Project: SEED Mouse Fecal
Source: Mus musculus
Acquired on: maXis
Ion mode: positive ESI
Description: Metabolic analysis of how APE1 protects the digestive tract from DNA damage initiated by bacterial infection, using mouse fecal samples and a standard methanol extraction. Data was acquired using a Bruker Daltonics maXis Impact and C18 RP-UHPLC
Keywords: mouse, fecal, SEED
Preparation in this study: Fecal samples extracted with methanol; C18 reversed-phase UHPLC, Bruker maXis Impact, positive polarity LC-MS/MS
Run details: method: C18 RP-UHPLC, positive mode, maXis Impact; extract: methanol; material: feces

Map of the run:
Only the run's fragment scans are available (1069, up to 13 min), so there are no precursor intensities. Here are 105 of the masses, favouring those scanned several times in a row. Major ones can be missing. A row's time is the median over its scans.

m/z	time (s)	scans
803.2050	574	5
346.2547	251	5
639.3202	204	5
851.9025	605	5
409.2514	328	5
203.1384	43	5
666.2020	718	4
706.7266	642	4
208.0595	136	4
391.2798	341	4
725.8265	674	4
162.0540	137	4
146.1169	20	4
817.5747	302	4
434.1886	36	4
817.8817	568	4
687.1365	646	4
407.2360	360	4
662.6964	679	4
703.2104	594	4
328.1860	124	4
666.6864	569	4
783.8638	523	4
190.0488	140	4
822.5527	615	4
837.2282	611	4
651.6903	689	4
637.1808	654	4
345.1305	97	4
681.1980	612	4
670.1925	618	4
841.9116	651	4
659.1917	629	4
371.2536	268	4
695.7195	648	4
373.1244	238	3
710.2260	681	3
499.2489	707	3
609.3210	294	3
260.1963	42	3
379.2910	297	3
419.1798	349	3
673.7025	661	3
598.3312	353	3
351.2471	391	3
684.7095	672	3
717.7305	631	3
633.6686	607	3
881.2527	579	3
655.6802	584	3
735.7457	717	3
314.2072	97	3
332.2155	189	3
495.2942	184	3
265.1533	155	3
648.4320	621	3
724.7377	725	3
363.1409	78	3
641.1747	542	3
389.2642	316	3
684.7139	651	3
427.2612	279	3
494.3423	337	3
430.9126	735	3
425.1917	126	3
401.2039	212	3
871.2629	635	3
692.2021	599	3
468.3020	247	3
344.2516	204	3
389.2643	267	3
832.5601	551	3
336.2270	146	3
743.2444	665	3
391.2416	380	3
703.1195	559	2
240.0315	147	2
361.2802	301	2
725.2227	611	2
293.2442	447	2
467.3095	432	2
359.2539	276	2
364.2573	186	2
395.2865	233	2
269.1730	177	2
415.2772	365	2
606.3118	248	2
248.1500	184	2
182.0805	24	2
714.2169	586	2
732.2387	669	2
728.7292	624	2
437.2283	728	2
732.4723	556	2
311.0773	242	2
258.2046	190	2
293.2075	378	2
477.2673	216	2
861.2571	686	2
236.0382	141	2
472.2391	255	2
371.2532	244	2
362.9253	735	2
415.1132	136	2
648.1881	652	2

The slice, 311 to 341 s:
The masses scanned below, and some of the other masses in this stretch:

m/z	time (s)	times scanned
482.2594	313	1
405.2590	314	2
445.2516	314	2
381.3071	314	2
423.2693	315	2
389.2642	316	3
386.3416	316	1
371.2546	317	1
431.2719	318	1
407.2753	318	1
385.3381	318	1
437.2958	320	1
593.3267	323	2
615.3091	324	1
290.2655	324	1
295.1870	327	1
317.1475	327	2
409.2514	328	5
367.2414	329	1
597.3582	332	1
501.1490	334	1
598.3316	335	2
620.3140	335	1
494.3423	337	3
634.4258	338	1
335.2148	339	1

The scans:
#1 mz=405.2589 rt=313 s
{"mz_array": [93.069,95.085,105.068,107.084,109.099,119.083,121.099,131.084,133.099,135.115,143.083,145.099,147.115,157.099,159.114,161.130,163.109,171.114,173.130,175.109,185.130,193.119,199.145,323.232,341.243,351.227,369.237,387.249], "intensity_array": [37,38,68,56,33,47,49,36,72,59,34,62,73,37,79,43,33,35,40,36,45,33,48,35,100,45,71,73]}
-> The ion is C24H37O5+. Estimated probability 1.00. Likely class: Steroids and steroid derivatives.
Peak formulas, by exact mass: 93.069 C7H9+ | 95.085 C7H11+ | 105.068 C8H9+ | 107.084 C8H11+ | 109.099 C8H13+ | 119.083 C9H11+ | 121.099 C9H13+ | 131.084 C10H11+ | 133.099 C10H13+ | 135.115 C10H15+ | 143.083 C11H11+ | 145.099 C11H13+ | 147.115 C11H15+ | 157.099 C12H13+ | 159.114 C12H15+ | 163.109 C11H15O+ | 171.114 C13H15+ | 173.130 C13H17+ | 175.109 C12H15O+ | 185.130 C14H17+ | 323.232 C23H31O+ | 341.243 C23H33O2+ | 351.227 C24H31O2+ | 369.237 C24H33O3+ | 387.249 C24H35O4+

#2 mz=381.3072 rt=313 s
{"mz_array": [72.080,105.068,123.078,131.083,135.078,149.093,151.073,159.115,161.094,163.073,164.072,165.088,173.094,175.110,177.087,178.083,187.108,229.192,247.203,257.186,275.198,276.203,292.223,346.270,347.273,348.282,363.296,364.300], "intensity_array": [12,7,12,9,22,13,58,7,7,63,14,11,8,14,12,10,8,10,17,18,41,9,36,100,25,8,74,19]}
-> Tentative composition C22H41N2O3+. This scan alone may not settle the call. Estimated probability 0.86.
Peak formulas, by exact mass: 72.080 C4H10N+ | 105.068 C8H9+ | 123.078 C8H11O+ | 131.083 C10H11+ | 135.078 C9H11O+ | 151.073 C9H11O2+ | 159.115 C12H15+ | 161.094 C11H13O+ | 163.073 C10H11O2+ | 173.094 C12H13O+ | 175.110 C12H15O+ | 178.083 C10H12NO2+ | 229.192 C12H25N2O2+ | 257.186 C13H25N2O3+ | 292.223 C18H30NO2+ | 346.270 C22H36NO2+ | 363.296 C22H39N2O2+

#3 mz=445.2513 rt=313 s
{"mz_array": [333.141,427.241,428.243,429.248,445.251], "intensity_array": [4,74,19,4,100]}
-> C24H38NaO6+; most likely C24H38O6 as [M+Na]+. No structure assigned. Estimated probability 0.94. Likely class: Steroids and steroid derivatives.
Peak formulas, by exact mass: 427.241 C24H36NaO5+ | 445.251 precursor

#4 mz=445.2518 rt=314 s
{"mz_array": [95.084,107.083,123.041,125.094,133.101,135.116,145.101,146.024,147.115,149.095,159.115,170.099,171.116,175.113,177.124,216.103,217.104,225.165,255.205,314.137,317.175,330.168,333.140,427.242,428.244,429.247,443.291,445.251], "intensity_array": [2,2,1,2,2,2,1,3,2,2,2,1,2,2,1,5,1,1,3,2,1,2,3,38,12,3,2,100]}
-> C24H38NaO6+; most likely C24H38O6 as [M+Na]+. No structure assigned. Estimated probability 0.89. Likely class: Steroids and steroid derivatives. This scan alone may not settle the call.
Peak formulas, by exact mass: 133.101 C10H13+ | 135.116 C10H15+ | 149.095 C10H13O+ | 159.115 C12H15+ | 171.116 C13H15+ | 175.113 C12H15O+ | 427.242 C24H36NaO5+ | 445.251 precursor

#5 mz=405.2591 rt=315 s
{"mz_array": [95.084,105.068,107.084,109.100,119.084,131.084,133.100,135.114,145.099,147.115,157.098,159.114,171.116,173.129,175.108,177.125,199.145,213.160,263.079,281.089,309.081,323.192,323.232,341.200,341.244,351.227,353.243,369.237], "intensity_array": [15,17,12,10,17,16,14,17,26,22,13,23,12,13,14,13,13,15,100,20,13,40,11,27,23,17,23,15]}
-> C24H37O5+; most likely C24H36O5 as [M+H]+. No structure assigned. This scan alone may not settle the call. Estimated probability 0.73.
Peak formulas, by exact mass: 95.084 C7H11+ | 105.068 C8H9+ | 107.084 C8H11+ | 109.100 C8H13+ | 119.084 C9H11+ | 131.084 C10H11+ | 133.100 C10H13+ | 135.114 C10H15+ | 145.099 C11H13+ | 147.115 C11H15+ | 159.114 C12H15+ | 171.116 C13H15+ | 177.125 C12H17O+ | 199.145 C15H19+ | 213.160 C16H21+ | 323.232 C23H31O+ | 341.244 C23H33O2+ | 351.227 C24H31O2+ | 369.237 C24H33O3+
Ranked candidates for C24H36O5 [M+H]+: CC(CCC(=O)O)C1CCC2C1(C)CCC1C23C=CC2(CC(O)CCC12C)OO3 0.08 | 6,7-diketolithocholic acid, CC(CCC(=O)O)C1CCC2C3C(=O)C(=O)C4CC(O)CCC4(C)C3CCC12C 0.06 | CC(CCC(=O)O)C1CCC2C3CCC4CC(O)C(=O)C(=O)C4(C)C3CCC12C 0.03 | other 0.83

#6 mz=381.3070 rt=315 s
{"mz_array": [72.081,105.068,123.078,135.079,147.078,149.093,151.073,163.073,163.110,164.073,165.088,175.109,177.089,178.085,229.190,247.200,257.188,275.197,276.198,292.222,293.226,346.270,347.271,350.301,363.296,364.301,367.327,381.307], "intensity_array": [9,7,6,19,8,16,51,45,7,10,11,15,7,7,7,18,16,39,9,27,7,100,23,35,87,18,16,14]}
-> The ion is C22H41N2O3+. This scan alone may not settle the call. Estimated probability 0.90.
Peak formulas, by exact mass: 72.081 C4H10N+ | 105.068 C8H9+ | 123.078 C8H11O+ | 135.079 C9H11O+ | 147.078 C10H11O+ | 151.073 C9H11O2+ | 163.073 C10H11O2+ | 163.110 C11H15O+ | 175.109 C12H15O+ | 177.089 C11H13O2+ | 178.085 C10H12NO2+ | 229.190 C12H25N2O2+ | 247.200 C12H27N2O3+ | 292.222 C18H30NO2+ | 346.270 C22H36NO2+ | 363.296 C22H39N2O2+ | 381.307 precursor

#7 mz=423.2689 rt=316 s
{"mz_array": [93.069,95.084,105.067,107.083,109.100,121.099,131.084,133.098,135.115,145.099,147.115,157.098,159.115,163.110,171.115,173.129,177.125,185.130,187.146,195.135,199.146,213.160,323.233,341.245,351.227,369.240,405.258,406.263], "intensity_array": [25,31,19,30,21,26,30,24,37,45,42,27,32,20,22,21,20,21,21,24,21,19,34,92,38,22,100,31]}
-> Comes out with scan 3, and the two masses fit one molecule, C24H38O6, as [M+Na]+ there and [M+H]+ here. So this ion is probably C24H39O6+.
Peak formulas, by exact mass: 93.069 C7H9+ | 95.084 C7H11+ | 109.100 C8H13+ | 121.099 C9H13+ | 131.084 C10H11+ | 135.115 C10H15+ | 145.099 C11H13+ | 147.115 C11H15+ | 157.098 C12H13+ | 159.115 C12H15+ | 163.110 C11H15O+ | 171.115 C13H15+ | 177.125 C12H17O+ | 185.130 C14H17+ | 187.146 C14H19+ | 195.135 C12H19O2+ | 199.146 C15H19+ | 323.233 C23H31O+ | 341.245 C23H33O2+ | 351.227 C24H31O2+ | 369.240 C24H33O3+ | 405.258 C24H37O5+

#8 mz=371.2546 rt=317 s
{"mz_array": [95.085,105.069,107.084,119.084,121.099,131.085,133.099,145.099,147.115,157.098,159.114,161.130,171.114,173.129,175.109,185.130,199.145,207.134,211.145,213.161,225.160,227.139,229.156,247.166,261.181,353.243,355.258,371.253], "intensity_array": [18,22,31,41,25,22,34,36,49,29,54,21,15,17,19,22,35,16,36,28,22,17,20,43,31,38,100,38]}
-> The ion is C24H35O3+. This scan alone may not settle the call. Estimated probability 0.98.
Peak formulas, by exact mass: 95.085 C7H11+ | 105.069 C8H9+ | 107.084 C8H11+ | 119.084 C9H11+ | 121.099 C9H13+ | 131.085 C10H11+ | 133.099 C10H13+ | 145.099 C11H13+ | 147.115 C11H15+ | 161.130 C12H17+ | 175.109 C12H15O+ | 185.130 C14H17+ | 199.145 C15H19+ | 211.145 C16H19+ | 213.161 C16H21+ | 229.156 C16H21O+ | 247.166 C16H23O2+ | 261.181 C17H25O2+ | 353.243 C24H33O2+ | 371.253 precursor

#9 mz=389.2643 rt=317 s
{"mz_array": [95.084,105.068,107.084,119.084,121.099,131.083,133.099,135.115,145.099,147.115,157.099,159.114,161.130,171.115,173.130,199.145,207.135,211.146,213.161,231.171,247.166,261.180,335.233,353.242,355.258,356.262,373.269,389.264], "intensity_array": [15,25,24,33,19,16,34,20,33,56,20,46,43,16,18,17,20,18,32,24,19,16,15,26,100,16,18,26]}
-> The ion is C24H37O4+. Estimated probability 1.00.
Peak formulas, by exact mass: 95.084 C7H11+ | 105.068 C8H9+ | 107.084 C8H11+ | 119.084 C9H11+ | 121.099 C9H13+ | 131.083 C10H11+ | 133.099 C10H13+ | 135.115 C10H15+ | 145.099 C11H13+ | 147.115 C11H15+ | 157.099 C12H13+ | 159.114 C12H15+ | 161.130 C12H17+ | 171.115 C13H15+ | 173.130 C13H17+ | 199.145 C15H19+ | 207.135 C13H19O2+ | 211.146 C16H19+ | 213.161 C16H21+ | 231.171 C16H23O+ | 247.166 C16H23O2+ | 335.233 C24H31O+ | 353.242 C24H33O2+ | 389.264 precursor

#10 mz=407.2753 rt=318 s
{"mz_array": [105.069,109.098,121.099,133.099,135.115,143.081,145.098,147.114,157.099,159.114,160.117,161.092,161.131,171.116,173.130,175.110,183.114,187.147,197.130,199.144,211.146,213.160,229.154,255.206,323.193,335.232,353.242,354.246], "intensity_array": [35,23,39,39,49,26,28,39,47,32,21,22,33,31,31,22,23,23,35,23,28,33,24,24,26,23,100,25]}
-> C24H39O5+; most likely C24H38O5 as [M+H]+. No structure assigned. This scan alone may not settle the call. Estimated probability 0.81.
Peak formulas, by exact mass: 105.069 C8H9+ | 121.099 C9H13+ | 133.099 C10H13+ | 135.115 C10H15+ | 157.099 C12H13+ | 159.114 C12H15+ | 161.131 C12H17+ | 171.116 C13H15+ | 173.130 C13H17+ | 175.110 C12H15O+ | 183.114 C14H15+ | 187.147 C14H19+ | 197.130 C15H17+ | 211.146 C16H19+ | 335.232 C24H31O+ | 353.242 C24H33O2+

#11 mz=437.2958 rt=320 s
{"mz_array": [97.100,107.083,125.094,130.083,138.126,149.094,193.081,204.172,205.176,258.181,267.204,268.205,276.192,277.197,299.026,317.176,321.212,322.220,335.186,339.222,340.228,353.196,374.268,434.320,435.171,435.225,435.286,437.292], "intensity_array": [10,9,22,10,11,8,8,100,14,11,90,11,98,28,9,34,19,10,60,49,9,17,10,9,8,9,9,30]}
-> Tentative composition C24H41N2O5+. This scan alone may not settle the call. Estimated probability 0.53.
Peak formulas, by exact mass: 97.100 C7H13+ | 125.094 C8H13O+ | 138.126 C9H16N+ | 149.094 C10H13O+ | 193.081 C6H13N2O5+ | 204.172 C14H22N+ | 267.204 C15H27N2O2+ | 276.192 C17H26NO2+ | 321.212 C18H29N2O3+ | 335.186 C19H27O5+ | 339.222 C18H31N2O4+ | 374.268 C23H36NO3+

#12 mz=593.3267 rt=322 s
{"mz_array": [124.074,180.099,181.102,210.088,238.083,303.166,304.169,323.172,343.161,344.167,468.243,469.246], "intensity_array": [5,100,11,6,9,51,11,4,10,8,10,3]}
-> Tentative composition C33H45N4O6+. This scan alone may not settle the call. Estimated probability 0.74.
Peak formulas, by exact mass: 124.074 C7H10NO+ | 468.243 C26H34N3O5+
Ranked candidates for C33H44N4O6 [M+H]+: Urobilinogen, CCC1=C(C)C(Cc2[nH]c(Cc3[nH]c(CC4NC(=O)C(C)=C4CC)c(C)c3CCC(=O)O)c(CCC(=O)O)c2C)NC1=O 0.30 | CCC1=C(C)C(Cc2[nH]c(Cc3[nH]c(CC4NC(=O)C(CC)=C4C)c(C)c3CCC(=O)O)c(CCC(=O)O)c2C)NC1=O 0.09 | other 0.61

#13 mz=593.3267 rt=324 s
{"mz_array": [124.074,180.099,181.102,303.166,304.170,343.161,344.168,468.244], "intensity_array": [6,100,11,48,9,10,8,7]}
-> C33H45N4O6+; most likely C33H44N4O6 as [M+H]+. No structure assigned. This scan alone may not settle the call. Estimated probability 0.76.
Peak formulas, by exact mass: 124.074 C7H10NO+ | 468.244 C26H34N3O5+
Ranked candidates for C33H44N4O6 [M+H]+: Urobilinogen, CCC1=C(C)C(Cc2[nH]c(Cc3[nH]c(CC4NC(=O)C(C)=C4CC)c(C)c3CCC(=O)O)c(CCC(=O)O)c2C)NC1=O 0.45 | CCC1=C(C)C(Cc2[nH]c(Cc3[nH]c(CC4NC(=O)C(CC)=C4C)c(C)c3CCC(=O)O)c(CCC(=O)O)c2C)NC1=O 0.04 | other 0.51

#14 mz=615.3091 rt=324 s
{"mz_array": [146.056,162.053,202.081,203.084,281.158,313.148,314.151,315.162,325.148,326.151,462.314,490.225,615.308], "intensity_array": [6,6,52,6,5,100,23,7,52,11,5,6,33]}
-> Comes out with scan 13, and together they fit one molecule, C33H44N4O6, as [M+H]+ there and [M+Na]+ here. [M+Na]+ of C33H44N4O6, probably Urobilinogen, CCC1=C(C)C(Cc2[nH]c(Cc3[nH]c(CC4NC(=O)C(C)=C4CC)c(C)c3CCC(=O)O)c(CCC(=O)O)c2C)NC1=O. Estimated probability 0.72.
Ranked candidates for C33H44N4O6 [M+Na]+: Urobilinogen, CCC1=C(C)C(Cc2[nH]c(Cc3[nH]c(CC4NC(=O)C(C)=C4CC)c(C)c3CCC(=O)O)c(CCC(=O)O)c2C)NC1=O 0.72 | CCC1=C(C)C(Cc2[nH]c(Cc3[nH]c(CC4NC(=O)C(CC)=C4C)c(C)c3CCC(=O)O)c(CCC(=O)O)c2C)NC1=O 0.08 | other 0.20

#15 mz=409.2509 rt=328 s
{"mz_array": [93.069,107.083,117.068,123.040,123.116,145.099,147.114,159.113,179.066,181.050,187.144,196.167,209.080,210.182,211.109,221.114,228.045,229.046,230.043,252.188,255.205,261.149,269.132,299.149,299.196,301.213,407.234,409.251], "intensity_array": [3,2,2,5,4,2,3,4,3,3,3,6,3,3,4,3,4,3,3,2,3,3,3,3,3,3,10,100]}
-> Fragments with one fitting formula: 123.116 C9H15+.

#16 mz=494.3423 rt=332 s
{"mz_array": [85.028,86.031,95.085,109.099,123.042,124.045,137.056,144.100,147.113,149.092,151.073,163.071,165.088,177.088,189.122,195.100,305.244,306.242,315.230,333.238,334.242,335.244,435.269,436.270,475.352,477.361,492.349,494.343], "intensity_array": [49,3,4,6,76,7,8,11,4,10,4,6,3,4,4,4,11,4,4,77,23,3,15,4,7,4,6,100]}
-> Tentative composition C28H48NO6+. This scan alone may not settle the call. Estimated probability 0.69.
Peak formulas, by exact mass: 85.028 C4H5O2+ | 95.085 C7H11+ | 109.099 C8H13+ | 123.042 C7H7O2+ | 144.100 C7H14NO2+ | 151.073 C9H11O2+ | 177.088 C11H13O2+ | 195.100 C11H15O3+ | 305.244 C20H33O2+ | 306.242 C19H32NO2+ | 315.230 C21H31O2+ | 333.238 C21H33O3+ | 435.269 C25H39O6+ | 494.343 precursor

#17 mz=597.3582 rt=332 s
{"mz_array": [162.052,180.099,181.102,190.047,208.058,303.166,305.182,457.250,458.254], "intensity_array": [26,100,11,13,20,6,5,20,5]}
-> Tentatively Stercobilinogen, CCC1C(=O)NC(Cc2[nH]c(Cc3[nH]c(CC4NC(=O)C(C)C4CC)c(C)c3CCC(=O)O)c(CCC(=O)O)c2C)C1C (C33H48N4O6, [M+H]+). This scan alone may not settle the call. Estimated probability 0.51.
Ranked candidates for C33H48N4O6 [M+H]+: Stercobilinogen, CCC1C(=O)NC(Cc2[nH]c(Cc3[nH]c(CC4NC(=O)C(C)C4CC)c(C)c3CCC(=O)O)c(CCC(=O)O)c2C)C1C 0.51 | other 0.49

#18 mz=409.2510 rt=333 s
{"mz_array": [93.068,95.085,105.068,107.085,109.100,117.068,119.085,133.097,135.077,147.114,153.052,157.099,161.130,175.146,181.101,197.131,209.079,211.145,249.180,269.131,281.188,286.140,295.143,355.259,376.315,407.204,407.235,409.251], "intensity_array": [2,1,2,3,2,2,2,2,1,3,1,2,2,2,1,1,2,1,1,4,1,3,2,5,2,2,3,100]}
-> Fragments with one fitting formula: 119.085 C9H11+.

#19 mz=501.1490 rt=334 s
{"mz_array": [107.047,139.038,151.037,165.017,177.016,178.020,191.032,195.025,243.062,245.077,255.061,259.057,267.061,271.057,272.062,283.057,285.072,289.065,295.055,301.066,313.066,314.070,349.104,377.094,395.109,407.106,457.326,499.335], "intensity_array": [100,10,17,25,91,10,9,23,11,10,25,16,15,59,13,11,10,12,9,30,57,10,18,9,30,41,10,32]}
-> C29H25O8+; most likely C29H24O8 as [M+H]+. No structure assigned. Estimated probability 0.94. Likely class: Diarylheptanoids.
Peak formulas, by exact mass: 107.047 C7H7O+ | 139.038 C7H7O3+ | 151.037 C8H7O3+ | 165.017 C8H5O4+ | 177.016 C9H5O4+ | 191.032 C10H7O4+ | 243.062 C14H11O4+ | 245.077 C14H13O4+ | 259.057 C14H11O5+ | 267.061 C16H11O4+ | 271.057 C15H11O5+ | 283.057 C16H11O5+ | 285.072 C16H13O5+ | 301.066 C16H13O6+ | 313.066 C17H13O6+ | 349.104 C21H17O5+ | 395.109 C22H19O7+ | 407.106 C23H19O7+
Ranked candidates for C29H24O8 [M+H]+: gericudranin D, O=C1c2c(O)c(Cc3ccc(O)cc3)c(O)c(Cc3ccc(O)cc3)c2OC(c2ccc(O)cc2)C1O 0.13 | other 0.87

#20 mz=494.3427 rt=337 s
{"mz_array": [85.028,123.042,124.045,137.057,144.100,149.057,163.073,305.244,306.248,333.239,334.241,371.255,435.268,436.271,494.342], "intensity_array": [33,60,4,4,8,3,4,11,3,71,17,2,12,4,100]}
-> Tentative composition C28H48NO6+. This scan alone may not settle the call. Estimated probability 0.74.
Peak formulas, by exact mass: 85.028 C4H5O2+ | 123.042 C7H7O2+ | 137.057 C8H9O2+ | 144.100 C7H14NO2+ | 149.057 C9H9O2+ | 163.073 C10H11O2+ | 305.244 C20H33O2+ | 333.239 C21H33O3+ | 435.268 C25H39O6+ | 494.342 precursor

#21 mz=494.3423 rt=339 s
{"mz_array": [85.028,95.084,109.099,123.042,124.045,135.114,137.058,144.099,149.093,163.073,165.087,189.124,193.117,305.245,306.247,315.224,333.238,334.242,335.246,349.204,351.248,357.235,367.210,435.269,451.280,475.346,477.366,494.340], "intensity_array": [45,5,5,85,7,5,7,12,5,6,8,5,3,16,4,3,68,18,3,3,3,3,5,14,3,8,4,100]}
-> Tentative composition C28H48NO6+. This scan alone may not settle the call. Estimated probability 0.77.
Peak formulas, by exact mass: 85.028 C4H5O2+ | 95.084 C7H11+ | 123.042 C7H7O2+ | 137.058 C8H9O2+ | 149.093 C10H13O+ | 163.073 C10H11O2+ | 305.245 C20H33O2+ | 333.238 C21H33O3+ | 367.210 C20H31O6+ | 435.269 C25H39O6+ | 494.340 precursor

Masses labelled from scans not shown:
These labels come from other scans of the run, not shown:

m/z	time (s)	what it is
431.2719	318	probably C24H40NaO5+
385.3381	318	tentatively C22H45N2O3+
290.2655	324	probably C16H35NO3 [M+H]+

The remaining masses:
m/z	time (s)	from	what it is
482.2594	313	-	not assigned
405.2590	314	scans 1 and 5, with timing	probably [M+H-H2O]+ of the molecule that gives 423.2693 (C24H38O6)
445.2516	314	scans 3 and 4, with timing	probably [M+Na]+ of the molecule that gives 423.2693 (C24H38O6)
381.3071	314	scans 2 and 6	tentatively C22H41N2O3+
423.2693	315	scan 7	probably C24H38O6 [M+H]+
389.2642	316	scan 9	C24H37O4+
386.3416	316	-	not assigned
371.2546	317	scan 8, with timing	probably [M+H-2H2O]+ of the molecule that gives 407.2753 (C24H38O5)
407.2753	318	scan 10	probably C24H38O5 [M+H]+
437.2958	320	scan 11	tentatively C24H41N2O5+
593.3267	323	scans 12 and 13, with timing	probably [M+H]+ of the molecule that gives 615.3091 (likely Urobilinogen)
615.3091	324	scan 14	likely Urobilinogen, C33H44N4O6 [M+Na]+
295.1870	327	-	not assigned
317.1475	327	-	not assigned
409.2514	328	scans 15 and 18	not assigned
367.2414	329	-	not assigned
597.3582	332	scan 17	tentatively Stercobilinogen, C33H48N4O6 [M+H]+
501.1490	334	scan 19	probably C29H24O8 [M+H]+
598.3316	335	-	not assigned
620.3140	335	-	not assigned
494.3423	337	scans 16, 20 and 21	tentatively C28H48NO6+
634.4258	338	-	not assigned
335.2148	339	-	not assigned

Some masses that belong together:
- At 315 s, 3 masses probably come from one molecule, C24H38O6: 423.2693 [M+H]+, 445.2516 [M+Na]+ and 405.2590 [M+H-H2O]+.
- At 318 s, 2 masses probably come from one molecule, C24H38O5: 407.2753 [M+H]+ and 371.2546 [M+H-2H2O]+.
- At 324 s, 2 masses probably come from one molecule, likely Urobilinogen (C33H44N4O6): 615.3091 [M+Na]+ and 593.3267 [M+H]+.